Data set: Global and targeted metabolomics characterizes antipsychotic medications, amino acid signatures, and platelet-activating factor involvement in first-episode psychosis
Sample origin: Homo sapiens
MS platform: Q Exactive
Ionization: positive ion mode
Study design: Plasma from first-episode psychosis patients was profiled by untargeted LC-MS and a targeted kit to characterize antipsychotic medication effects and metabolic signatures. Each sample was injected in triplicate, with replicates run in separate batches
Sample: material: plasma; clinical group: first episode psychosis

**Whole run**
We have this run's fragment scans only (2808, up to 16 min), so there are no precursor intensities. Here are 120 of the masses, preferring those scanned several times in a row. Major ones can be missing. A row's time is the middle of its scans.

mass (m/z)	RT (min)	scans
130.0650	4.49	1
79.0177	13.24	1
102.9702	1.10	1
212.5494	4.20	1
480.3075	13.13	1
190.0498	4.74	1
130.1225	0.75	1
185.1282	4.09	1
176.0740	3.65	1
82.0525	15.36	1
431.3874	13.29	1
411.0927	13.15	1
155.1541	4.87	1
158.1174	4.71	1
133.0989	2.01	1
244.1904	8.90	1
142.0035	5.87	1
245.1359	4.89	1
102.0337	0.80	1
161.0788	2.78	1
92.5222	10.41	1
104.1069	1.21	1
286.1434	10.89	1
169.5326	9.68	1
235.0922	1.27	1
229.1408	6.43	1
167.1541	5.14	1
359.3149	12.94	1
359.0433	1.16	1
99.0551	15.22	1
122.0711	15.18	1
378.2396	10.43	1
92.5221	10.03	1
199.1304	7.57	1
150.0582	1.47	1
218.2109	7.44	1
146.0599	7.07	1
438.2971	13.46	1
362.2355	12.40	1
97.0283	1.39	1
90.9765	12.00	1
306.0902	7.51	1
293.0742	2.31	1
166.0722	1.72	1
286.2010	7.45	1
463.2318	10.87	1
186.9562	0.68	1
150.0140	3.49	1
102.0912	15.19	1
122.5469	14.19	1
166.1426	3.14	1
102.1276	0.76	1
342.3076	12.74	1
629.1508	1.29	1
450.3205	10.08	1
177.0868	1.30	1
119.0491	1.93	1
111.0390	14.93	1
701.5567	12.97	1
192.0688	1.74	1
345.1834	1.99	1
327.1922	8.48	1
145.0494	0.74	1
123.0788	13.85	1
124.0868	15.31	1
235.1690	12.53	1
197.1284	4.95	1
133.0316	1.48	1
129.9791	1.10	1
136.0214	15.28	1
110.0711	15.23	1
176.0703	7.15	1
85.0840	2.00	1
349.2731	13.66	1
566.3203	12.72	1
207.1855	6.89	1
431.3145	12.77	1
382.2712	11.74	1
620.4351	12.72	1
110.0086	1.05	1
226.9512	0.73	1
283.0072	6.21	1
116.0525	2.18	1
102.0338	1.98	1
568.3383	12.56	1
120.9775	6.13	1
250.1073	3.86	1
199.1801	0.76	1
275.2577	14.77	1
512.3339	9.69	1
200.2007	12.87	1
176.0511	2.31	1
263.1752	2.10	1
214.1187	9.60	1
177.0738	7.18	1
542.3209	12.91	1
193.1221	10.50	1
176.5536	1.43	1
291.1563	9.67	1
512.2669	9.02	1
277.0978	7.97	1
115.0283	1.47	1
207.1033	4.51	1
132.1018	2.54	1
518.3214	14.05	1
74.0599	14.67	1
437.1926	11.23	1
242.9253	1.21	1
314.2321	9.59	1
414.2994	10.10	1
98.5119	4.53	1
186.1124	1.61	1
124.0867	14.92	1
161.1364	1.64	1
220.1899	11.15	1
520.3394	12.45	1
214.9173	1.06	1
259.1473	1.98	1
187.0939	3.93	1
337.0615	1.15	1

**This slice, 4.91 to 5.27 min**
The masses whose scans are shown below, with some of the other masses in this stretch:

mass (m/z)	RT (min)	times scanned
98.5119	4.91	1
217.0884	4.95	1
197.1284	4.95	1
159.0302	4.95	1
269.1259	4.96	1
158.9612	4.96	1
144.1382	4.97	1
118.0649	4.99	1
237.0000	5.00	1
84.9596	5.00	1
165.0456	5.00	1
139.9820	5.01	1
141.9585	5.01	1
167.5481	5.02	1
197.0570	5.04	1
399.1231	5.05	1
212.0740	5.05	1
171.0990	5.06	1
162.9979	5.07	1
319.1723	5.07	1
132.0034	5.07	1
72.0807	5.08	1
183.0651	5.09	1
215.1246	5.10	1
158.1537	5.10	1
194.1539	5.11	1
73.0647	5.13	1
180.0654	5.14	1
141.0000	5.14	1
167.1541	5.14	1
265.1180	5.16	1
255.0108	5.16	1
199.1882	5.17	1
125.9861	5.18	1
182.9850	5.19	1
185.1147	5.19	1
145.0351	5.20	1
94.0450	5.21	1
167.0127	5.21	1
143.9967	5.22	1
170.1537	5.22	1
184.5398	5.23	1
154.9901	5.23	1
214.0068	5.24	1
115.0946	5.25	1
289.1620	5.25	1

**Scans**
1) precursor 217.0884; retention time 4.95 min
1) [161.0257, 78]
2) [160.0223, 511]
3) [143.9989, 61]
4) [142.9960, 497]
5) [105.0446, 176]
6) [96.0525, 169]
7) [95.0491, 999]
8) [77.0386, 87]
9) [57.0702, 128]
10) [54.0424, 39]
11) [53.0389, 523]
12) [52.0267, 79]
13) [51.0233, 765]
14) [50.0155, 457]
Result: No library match. Ranked ion formulas (unconfirmed): C10H17O3S+, score 0.11. Fragments with one fitting formula: 95.0491 C6H7O+, 57.0702 C4H9+, 53.0389 C4H5+, 51.0233 C4H3+.

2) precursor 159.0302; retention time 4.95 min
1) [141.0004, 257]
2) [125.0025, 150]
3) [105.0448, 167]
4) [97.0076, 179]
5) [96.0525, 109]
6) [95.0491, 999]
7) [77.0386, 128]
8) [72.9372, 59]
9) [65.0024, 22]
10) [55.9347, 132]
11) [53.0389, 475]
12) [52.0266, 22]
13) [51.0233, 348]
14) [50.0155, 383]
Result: Ion formula C6H8NO2S+; adduct and structure open. Class: Benzene and substituted derivatives. The selected precursor is its M+1 isotope peak.

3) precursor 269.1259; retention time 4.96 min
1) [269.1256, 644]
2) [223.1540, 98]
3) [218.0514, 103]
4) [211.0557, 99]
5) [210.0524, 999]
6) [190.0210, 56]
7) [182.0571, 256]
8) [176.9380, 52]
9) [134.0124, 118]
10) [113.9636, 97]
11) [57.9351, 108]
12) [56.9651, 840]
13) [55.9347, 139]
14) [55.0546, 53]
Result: [M+Na]+ of C14H18N2O2, probably Hypaphorine, C[N+](C)(C)C(Cc1c[nH]c2ccccc12)C(=O)O. A better scan would help confirm this.
Peak assignments: 269.1256 C14H18N2NaO2+ (precursor); 210.0524 C11H9NNaO2+ (C3H9N lost); 182.0571 C10H9NNaO+ (C4H9NO lost); 55.0546 C4H7+
Possible structures (probability): Hypaphorine, C[N+](C)(C)C(Cc1c[nH]c2ccccc12)C(=O)O as [M+Na]+ 76%; 3-(1H-indol-3-yl)-2-(propylamino)propanoic acid, CCCNC(Cc1c[nH]c2ccccc12)C(=O)O as [M+Na]+ 5%; something else 19%

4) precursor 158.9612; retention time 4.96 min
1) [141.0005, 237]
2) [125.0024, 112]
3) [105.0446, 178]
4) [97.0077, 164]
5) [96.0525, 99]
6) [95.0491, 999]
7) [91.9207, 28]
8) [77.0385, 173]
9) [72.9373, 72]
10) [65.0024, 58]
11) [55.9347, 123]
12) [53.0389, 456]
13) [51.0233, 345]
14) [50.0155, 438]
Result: Likely iron adduct ion: FeC3H5NO3+. A better scan would help confirm this.

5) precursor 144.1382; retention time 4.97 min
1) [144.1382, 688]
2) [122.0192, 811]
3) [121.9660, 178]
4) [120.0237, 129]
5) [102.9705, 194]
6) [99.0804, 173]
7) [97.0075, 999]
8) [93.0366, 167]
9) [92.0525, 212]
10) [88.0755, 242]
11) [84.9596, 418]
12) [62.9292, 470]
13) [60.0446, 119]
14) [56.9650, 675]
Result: Ion formula C8H18NO+; adduct and structure open. A better scan would help confirm this. Much of the strong signal is not assigned to this ion.

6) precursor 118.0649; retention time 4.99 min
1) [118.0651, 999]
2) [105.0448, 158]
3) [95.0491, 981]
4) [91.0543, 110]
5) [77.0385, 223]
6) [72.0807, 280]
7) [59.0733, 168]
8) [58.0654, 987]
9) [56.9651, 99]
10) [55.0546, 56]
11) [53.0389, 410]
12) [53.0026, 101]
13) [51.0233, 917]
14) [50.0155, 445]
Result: Ion formula C8H8N+; adduct and structure open.

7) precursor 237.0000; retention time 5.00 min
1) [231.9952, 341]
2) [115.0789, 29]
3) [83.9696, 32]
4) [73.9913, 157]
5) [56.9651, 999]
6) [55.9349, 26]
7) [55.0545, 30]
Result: Likely calcium adduct ion: CaC8H9N2O2S+.

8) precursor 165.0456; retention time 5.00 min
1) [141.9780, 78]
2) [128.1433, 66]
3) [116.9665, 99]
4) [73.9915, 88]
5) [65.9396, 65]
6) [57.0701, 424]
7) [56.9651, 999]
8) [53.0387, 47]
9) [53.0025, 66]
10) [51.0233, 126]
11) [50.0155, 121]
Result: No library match. No formula scored well. Fragments with one fitting formula: 51.0233 C4H3+.

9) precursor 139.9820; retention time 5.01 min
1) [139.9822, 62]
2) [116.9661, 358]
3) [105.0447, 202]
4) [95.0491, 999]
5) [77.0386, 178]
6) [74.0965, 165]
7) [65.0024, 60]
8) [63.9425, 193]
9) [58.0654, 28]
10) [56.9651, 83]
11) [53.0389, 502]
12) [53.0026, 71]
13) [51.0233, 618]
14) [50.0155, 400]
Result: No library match. No formula scored well.

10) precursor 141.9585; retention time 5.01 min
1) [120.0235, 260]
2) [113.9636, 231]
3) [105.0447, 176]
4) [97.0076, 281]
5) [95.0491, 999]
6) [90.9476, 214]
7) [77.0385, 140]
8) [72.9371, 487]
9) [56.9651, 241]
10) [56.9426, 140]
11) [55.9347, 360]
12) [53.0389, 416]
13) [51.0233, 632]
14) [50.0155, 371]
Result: Likely iron adduct ion: FeC3H4NO2+.

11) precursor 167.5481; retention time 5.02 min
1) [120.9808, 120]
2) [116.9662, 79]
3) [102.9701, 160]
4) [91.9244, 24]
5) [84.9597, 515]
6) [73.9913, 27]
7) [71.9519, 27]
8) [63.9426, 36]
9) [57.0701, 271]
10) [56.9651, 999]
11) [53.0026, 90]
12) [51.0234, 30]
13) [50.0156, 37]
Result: Likely inorganic or metal-containing ion.

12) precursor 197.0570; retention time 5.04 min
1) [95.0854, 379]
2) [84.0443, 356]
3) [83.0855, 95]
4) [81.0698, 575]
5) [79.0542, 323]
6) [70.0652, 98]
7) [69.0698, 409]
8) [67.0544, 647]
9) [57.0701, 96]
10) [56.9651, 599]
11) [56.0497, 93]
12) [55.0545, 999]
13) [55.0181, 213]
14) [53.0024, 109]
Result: Ion formula probably C8H14KO3+. Another ion of the same compound would help confirm this.
Peak assignments: 95.0854 C7H11+; 83.0855 C6H11+; 81.0698 C6H9+; 79.0542 C6H7+; 69.0698 C5H9+; 67.0544 C5H7+; 57.0701 C4H9+; 55.0545 C4H7+; 55.0181 C3H3O+; 53.0024 C3HO+

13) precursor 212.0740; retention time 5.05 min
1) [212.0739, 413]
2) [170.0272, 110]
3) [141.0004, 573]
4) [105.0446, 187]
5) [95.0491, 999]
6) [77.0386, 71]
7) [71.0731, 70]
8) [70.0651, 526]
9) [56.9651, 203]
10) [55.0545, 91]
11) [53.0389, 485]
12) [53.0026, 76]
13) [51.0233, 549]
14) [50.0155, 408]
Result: Ion formula probably C10H14NO2S+.
Peak assignments: 212.0739 C10H14NO2S+ (precursor); 170.0272 C7H8NO2S+ (C3H6 lost); 141.0004 C6H5O2S+ (C4H9N lost); 95.0491 C6H7O+; 77.0386 C6H5+; 70.0651 C4H8N+; 55.0545 C4H7+; 53.0389 C4H5+; 53.0026 C3HO+; 51.0233 C4H3+; 50.0155 C4H2+•
Possible structures for C10H13NO2S [M+H]+ (probability): 1-(benzenesulfonyl)pyrrolidine, O=S(=O)(c1ccccc1)N1CCCC1 44%; something else 56%

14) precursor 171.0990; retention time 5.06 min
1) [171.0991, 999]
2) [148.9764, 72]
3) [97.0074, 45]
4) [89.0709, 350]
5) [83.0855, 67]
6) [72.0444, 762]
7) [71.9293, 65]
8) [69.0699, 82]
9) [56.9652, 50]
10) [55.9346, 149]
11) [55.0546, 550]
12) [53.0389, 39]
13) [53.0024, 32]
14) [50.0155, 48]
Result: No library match. No formula scored well.

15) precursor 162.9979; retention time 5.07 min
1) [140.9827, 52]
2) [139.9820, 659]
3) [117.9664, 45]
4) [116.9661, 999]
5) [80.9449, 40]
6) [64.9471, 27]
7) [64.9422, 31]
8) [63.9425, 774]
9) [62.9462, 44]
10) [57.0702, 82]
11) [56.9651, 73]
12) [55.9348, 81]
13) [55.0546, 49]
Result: Likely inorganic or metal-containing ion.

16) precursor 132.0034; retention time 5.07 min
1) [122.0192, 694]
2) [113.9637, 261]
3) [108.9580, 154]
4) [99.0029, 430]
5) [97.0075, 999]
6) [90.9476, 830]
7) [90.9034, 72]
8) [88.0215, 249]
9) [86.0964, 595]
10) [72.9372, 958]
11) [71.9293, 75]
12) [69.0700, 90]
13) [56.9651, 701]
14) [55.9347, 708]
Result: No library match. No formula scored well.

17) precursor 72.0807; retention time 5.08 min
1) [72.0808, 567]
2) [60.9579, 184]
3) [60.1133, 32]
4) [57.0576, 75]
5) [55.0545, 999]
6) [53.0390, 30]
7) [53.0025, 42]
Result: Ion formula C4H10N+; adduct and structure open.
Peak assignments: 72.0808 C4H10N+ (precursor); 55.0545 C4H7+ (NH3 lost)

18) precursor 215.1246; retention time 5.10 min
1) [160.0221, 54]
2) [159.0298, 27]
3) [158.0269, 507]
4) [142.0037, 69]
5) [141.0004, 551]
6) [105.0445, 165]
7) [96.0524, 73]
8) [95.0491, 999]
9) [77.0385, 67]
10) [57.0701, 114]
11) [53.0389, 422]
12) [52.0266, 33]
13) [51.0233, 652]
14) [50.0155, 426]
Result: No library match. No formula scored well. Fragments with one fitting formula: 105.0445 C6H5N2+, 57.0701 C4H9+.

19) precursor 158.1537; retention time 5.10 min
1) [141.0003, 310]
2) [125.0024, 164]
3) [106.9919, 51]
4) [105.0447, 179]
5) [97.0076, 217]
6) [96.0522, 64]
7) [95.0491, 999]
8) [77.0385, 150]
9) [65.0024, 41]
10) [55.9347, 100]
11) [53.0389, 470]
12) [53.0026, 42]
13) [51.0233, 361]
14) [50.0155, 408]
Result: Ion formula probably C9H20NO+. The call may need more than this one scan. Much of the strong signal is not assigned to this ion.

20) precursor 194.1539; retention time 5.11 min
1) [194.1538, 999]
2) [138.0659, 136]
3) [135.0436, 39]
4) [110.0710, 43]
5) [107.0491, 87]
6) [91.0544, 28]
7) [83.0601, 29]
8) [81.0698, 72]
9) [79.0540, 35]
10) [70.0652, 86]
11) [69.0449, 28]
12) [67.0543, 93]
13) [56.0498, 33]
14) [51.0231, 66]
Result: Ion formula probably C12H20NO+.
Peak assignments: 194.1538 C12H20NO+ (precursor); 107.0491 C7H7O+ (C5H13N lost); 91.0544 C7H7+; 81.0698 C6H9+; 79.0540 C6H7+; 70.0652 C4H8N+; 67.0543 C5H7+; 56.0498 C3H6N+; 51.0231 C4H3+
Possible structures for C12H19NO [M+H]+ (probability): 2-[(5Z)-hepta-1,5-dien-3-yl]pyrrolidine-1-carbaldehyde, C=CC(CC=CC)C1CCCN1C=O 7%; 2-cyclohex-3-en-1-yl-1-[(3S)-pyrrolidin-3-yl]ethanone, O=C(CC1CC=CCC1)C1CCNC1 5%; something else 88%

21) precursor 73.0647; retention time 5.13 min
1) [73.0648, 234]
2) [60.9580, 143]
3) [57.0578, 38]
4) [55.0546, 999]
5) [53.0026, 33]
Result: Ion C4H9O+, likely [M+H]+ of C4H8O; structure open.
Peak assignments: 73.0648 C4H9O+ (precursor); 55.0546 C4H7+ (H2O lost)
Possible structures for C4H8O [M+H]+ (probability): Tetrahydrofuran, C1CCOC1 34%; Butanone, CCC(C)=O 8%; 2-methylpropanal, CC(C)C=O 6%; Cyclobutanol, OC1CCC1 3%; something else 49%

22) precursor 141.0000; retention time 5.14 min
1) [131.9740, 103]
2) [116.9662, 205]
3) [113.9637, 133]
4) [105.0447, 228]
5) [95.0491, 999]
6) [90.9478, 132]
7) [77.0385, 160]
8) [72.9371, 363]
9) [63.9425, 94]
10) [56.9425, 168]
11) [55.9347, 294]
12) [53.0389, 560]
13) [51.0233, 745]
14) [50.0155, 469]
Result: Ion formula C6H5O2S+; adduct and structure open. May be an in-source fragment. Much of the strong signal is not assigned to this ion.

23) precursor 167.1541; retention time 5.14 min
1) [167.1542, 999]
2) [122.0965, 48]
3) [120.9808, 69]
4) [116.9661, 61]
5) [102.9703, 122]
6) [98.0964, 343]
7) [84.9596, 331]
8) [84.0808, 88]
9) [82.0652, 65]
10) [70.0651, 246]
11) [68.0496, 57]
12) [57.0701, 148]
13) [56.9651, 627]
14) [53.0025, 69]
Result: Ion formula probably C10H19N2+. The call may need more than this one scan.

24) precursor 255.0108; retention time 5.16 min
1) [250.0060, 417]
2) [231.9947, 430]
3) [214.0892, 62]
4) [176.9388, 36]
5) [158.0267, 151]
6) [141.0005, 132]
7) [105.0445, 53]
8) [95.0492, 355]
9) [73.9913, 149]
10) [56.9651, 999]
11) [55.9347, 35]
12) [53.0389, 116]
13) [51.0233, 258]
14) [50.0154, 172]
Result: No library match. No formula scored well. Fragments with one fitting formula: 53.0389 C4H5+, 51.0233 C4H3+.

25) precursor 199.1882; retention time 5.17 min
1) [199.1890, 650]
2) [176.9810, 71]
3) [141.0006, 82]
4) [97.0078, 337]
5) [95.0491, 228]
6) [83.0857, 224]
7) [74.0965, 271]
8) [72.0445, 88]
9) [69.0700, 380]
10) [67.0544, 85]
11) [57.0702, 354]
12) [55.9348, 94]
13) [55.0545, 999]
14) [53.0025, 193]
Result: Ion C12H24NO+, likely [M+H]+ of C12H23NO; structure open. The selected precursor is its M+1 isotope peak.

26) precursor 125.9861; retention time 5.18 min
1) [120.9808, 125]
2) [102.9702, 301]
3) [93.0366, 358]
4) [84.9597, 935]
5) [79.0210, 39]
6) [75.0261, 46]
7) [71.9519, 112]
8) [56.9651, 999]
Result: Likely inorganic or metal-containing ion.

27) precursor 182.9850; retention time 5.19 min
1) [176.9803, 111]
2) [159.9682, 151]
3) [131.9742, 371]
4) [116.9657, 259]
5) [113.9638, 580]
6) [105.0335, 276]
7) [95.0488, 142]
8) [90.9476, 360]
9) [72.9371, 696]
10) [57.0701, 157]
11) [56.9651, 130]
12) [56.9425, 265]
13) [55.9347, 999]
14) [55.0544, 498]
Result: Likely inorganic or metal-containing ion.

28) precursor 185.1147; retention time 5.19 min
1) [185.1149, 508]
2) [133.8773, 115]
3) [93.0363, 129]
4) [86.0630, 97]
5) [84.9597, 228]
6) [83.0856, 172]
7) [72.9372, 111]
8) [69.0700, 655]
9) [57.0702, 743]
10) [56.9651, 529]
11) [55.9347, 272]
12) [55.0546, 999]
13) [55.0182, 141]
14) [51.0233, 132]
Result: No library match. Ranked ion formulas (unconfirmed): C8H18NaO3+, score 0.10. Fragments with one fitting formula: 57.0702 C4H9+.

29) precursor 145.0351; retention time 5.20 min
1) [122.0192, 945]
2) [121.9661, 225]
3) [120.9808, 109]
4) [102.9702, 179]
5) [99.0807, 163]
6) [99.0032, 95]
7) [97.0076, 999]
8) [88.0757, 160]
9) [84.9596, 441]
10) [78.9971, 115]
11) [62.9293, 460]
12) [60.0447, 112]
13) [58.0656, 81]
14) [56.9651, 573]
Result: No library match. No formula scored well.

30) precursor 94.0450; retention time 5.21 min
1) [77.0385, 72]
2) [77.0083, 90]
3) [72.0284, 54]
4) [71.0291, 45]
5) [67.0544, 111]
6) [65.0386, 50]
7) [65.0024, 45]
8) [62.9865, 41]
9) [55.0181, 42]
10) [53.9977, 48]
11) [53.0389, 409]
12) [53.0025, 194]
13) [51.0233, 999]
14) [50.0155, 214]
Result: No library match. No formula scored well.

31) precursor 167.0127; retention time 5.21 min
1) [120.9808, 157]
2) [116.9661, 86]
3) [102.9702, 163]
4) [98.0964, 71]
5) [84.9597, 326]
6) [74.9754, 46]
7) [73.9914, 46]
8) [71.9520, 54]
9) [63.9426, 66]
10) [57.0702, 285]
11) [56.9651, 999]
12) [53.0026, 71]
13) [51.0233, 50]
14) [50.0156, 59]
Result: Likely inorganic or metal-containing ion.

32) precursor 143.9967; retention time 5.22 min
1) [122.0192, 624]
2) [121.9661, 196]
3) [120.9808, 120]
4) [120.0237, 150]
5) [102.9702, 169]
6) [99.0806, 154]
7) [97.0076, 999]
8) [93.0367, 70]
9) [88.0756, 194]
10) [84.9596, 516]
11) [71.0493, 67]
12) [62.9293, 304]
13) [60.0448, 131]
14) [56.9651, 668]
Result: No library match. No formula scored well.

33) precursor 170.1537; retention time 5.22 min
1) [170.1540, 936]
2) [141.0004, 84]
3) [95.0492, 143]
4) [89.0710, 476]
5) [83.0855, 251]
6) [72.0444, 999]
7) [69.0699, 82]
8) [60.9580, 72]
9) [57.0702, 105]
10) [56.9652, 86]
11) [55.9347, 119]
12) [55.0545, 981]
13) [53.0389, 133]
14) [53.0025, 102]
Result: Ion C10H20NO+, likely [M+H]+ of C10H19NO; structure open.
Peak assignments: 170.1540 C10H20NO+ (precursor); 83.0855 C6H11+ (C4H9NO lost); 72.0444 C3H6NO+ (C7H14 lost); 69.0699 C5H9+; 57.0702 C4H9+; 55.0545 C4H7+; 53.0389 C4H5+; 53.0025 C3HO+

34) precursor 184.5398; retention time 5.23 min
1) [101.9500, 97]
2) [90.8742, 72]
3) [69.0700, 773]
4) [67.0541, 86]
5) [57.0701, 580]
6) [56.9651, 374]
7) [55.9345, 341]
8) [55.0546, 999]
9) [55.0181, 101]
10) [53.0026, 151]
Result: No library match. No formula scored well.

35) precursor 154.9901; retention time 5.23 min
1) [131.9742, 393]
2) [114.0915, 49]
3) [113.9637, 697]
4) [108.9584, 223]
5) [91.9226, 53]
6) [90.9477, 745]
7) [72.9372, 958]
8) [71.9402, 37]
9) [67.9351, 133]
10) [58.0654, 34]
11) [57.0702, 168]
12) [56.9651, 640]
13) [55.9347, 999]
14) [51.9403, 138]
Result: Likely inorganic or metal-containing ion.

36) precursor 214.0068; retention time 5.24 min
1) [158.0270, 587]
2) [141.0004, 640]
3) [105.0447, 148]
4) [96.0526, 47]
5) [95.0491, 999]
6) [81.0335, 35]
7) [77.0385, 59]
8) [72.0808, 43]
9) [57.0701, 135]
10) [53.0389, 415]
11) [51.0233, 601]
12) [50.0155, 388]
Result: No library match. No formula scored well.

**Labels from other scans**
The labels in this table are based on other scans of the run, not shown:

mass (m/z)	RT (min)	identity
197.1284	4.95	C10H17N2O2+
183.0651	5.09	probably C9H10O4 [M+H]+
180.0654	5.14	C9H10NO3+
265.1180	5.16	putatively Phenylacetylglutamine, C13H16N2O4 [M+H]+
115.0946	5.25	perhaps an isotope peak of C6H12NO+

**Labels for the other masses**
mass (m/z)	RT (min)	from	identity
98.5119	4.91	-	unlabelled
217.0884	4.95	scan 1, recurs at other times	unlabelled (perhaps background, or a peak's tail)
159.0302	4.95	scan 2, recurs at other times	perhaps an isotope peak of C6H8NO2S+ (perhaps background, or a peak's tail)
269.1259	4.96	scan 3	likely Hypaphorine, C14H18N2O2 [M+Na]+
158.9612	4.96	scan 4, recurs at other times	probably an iron adduct ion (perhaps background, or a peak's tail)
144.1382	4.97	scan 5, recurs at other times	probably C8H18NO+ (the spectrum may be mixed) (perhaps background, or a peak's tail)
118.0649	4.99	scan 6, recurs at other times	probably C8H8N+ (perhaps background, or a peak's tail)
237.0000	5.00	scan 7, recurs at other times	probably a calcium adduct ion (perhaps background, or a peak's tail)
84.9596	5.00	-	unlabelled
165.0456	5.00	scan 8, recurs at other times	unlabelled (perhaps background, or a peak's tail)
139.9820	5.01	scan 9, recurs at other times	unlabelled (perhaps background, or a peak's tail)
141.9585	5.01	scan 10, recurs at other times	probably an iron adduct ion (perhaps background, or a peak's tail)
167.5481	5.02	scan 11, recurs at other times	probably an inorganic or metal-containing ion (perhaps background, or a peak's tail)
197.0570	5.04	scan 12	tentatively C8H14KO3+
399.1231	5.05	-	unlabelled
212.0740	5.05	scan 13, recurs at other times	tentatively C10H14NO2S+ (perhaps background, or a peak's tail)
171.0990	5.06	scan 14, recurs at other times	unlabelled (perhaps background, or a peak's tail)
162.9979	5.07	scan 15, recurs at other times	probably an inorganic or metal-containing ion (perhaps background, or a peak's tail)
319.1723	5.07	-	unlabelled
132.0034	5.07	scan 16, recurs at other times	unlabelled (perhaps background, or a peak's tail)
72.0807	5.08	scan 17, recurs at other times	C4H10N+ (perhaps background, or a peak's tail)
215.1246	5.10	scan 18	unlabelled
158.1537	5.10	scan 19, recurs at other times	tentatively C9H20NO+ (the spectrum may be mixed) (perhaps background, or a peak's tail)
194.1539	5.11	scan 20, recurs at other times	tentatively C12H20NO+ (perhaps background, or a peak's tail)
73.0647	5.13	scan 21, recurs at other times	probably C4H8O [M+H]+ (perhaps background, or a peak's tail)
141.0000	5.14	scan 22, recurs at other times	probably C6H5O2S+ (the spectrum may be mixed) (perhaps background, or a peak's tail)
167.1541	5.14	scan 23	tentatively C10H19N2+
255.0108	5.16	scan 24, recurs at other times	unlabelled (perhaps background, or a peak's tail)
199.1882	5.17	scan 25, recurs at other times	perhaps an isotope peak of C12H24NO+ (perhaps background, or a peak's tail)
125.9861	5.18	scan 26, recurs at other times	probably an inorganic or metal-containing ion (perhaps background, or a peak's tail)
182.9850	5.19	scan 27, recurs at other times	probably an inorganic or metal-containing ion (perhaps background, or a peak's tail)
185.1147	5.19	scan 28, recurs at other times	unlabelled (perhaps background, or a peak's tail)
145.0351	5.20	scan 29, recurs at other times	unlabelled (perhaps background, or a peak's tail)
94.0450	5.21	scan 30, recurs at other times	unlabelled (perhaps background, or a peak's tail)
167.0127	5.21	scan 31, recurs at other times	probably an inorganic or metal-containing ion (perhaps background, or a peak's tail)
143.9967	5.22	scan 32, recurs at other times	unlabelled (perhaps background, or a peak's tail)
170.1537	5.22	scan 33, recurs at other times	probably C10H19NO [M+H]+ (perhaps background, or a peak's tail)
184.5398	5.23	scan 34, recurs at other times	unlabelled (perhaps background, or a peak's tail)
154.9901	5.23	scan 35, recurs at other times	probably an inorganic or metal-containing ion (perhaps background, or a peak's tail)
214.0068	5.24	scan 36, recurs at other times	unlabelled (perhaps background, or a peak's tail)
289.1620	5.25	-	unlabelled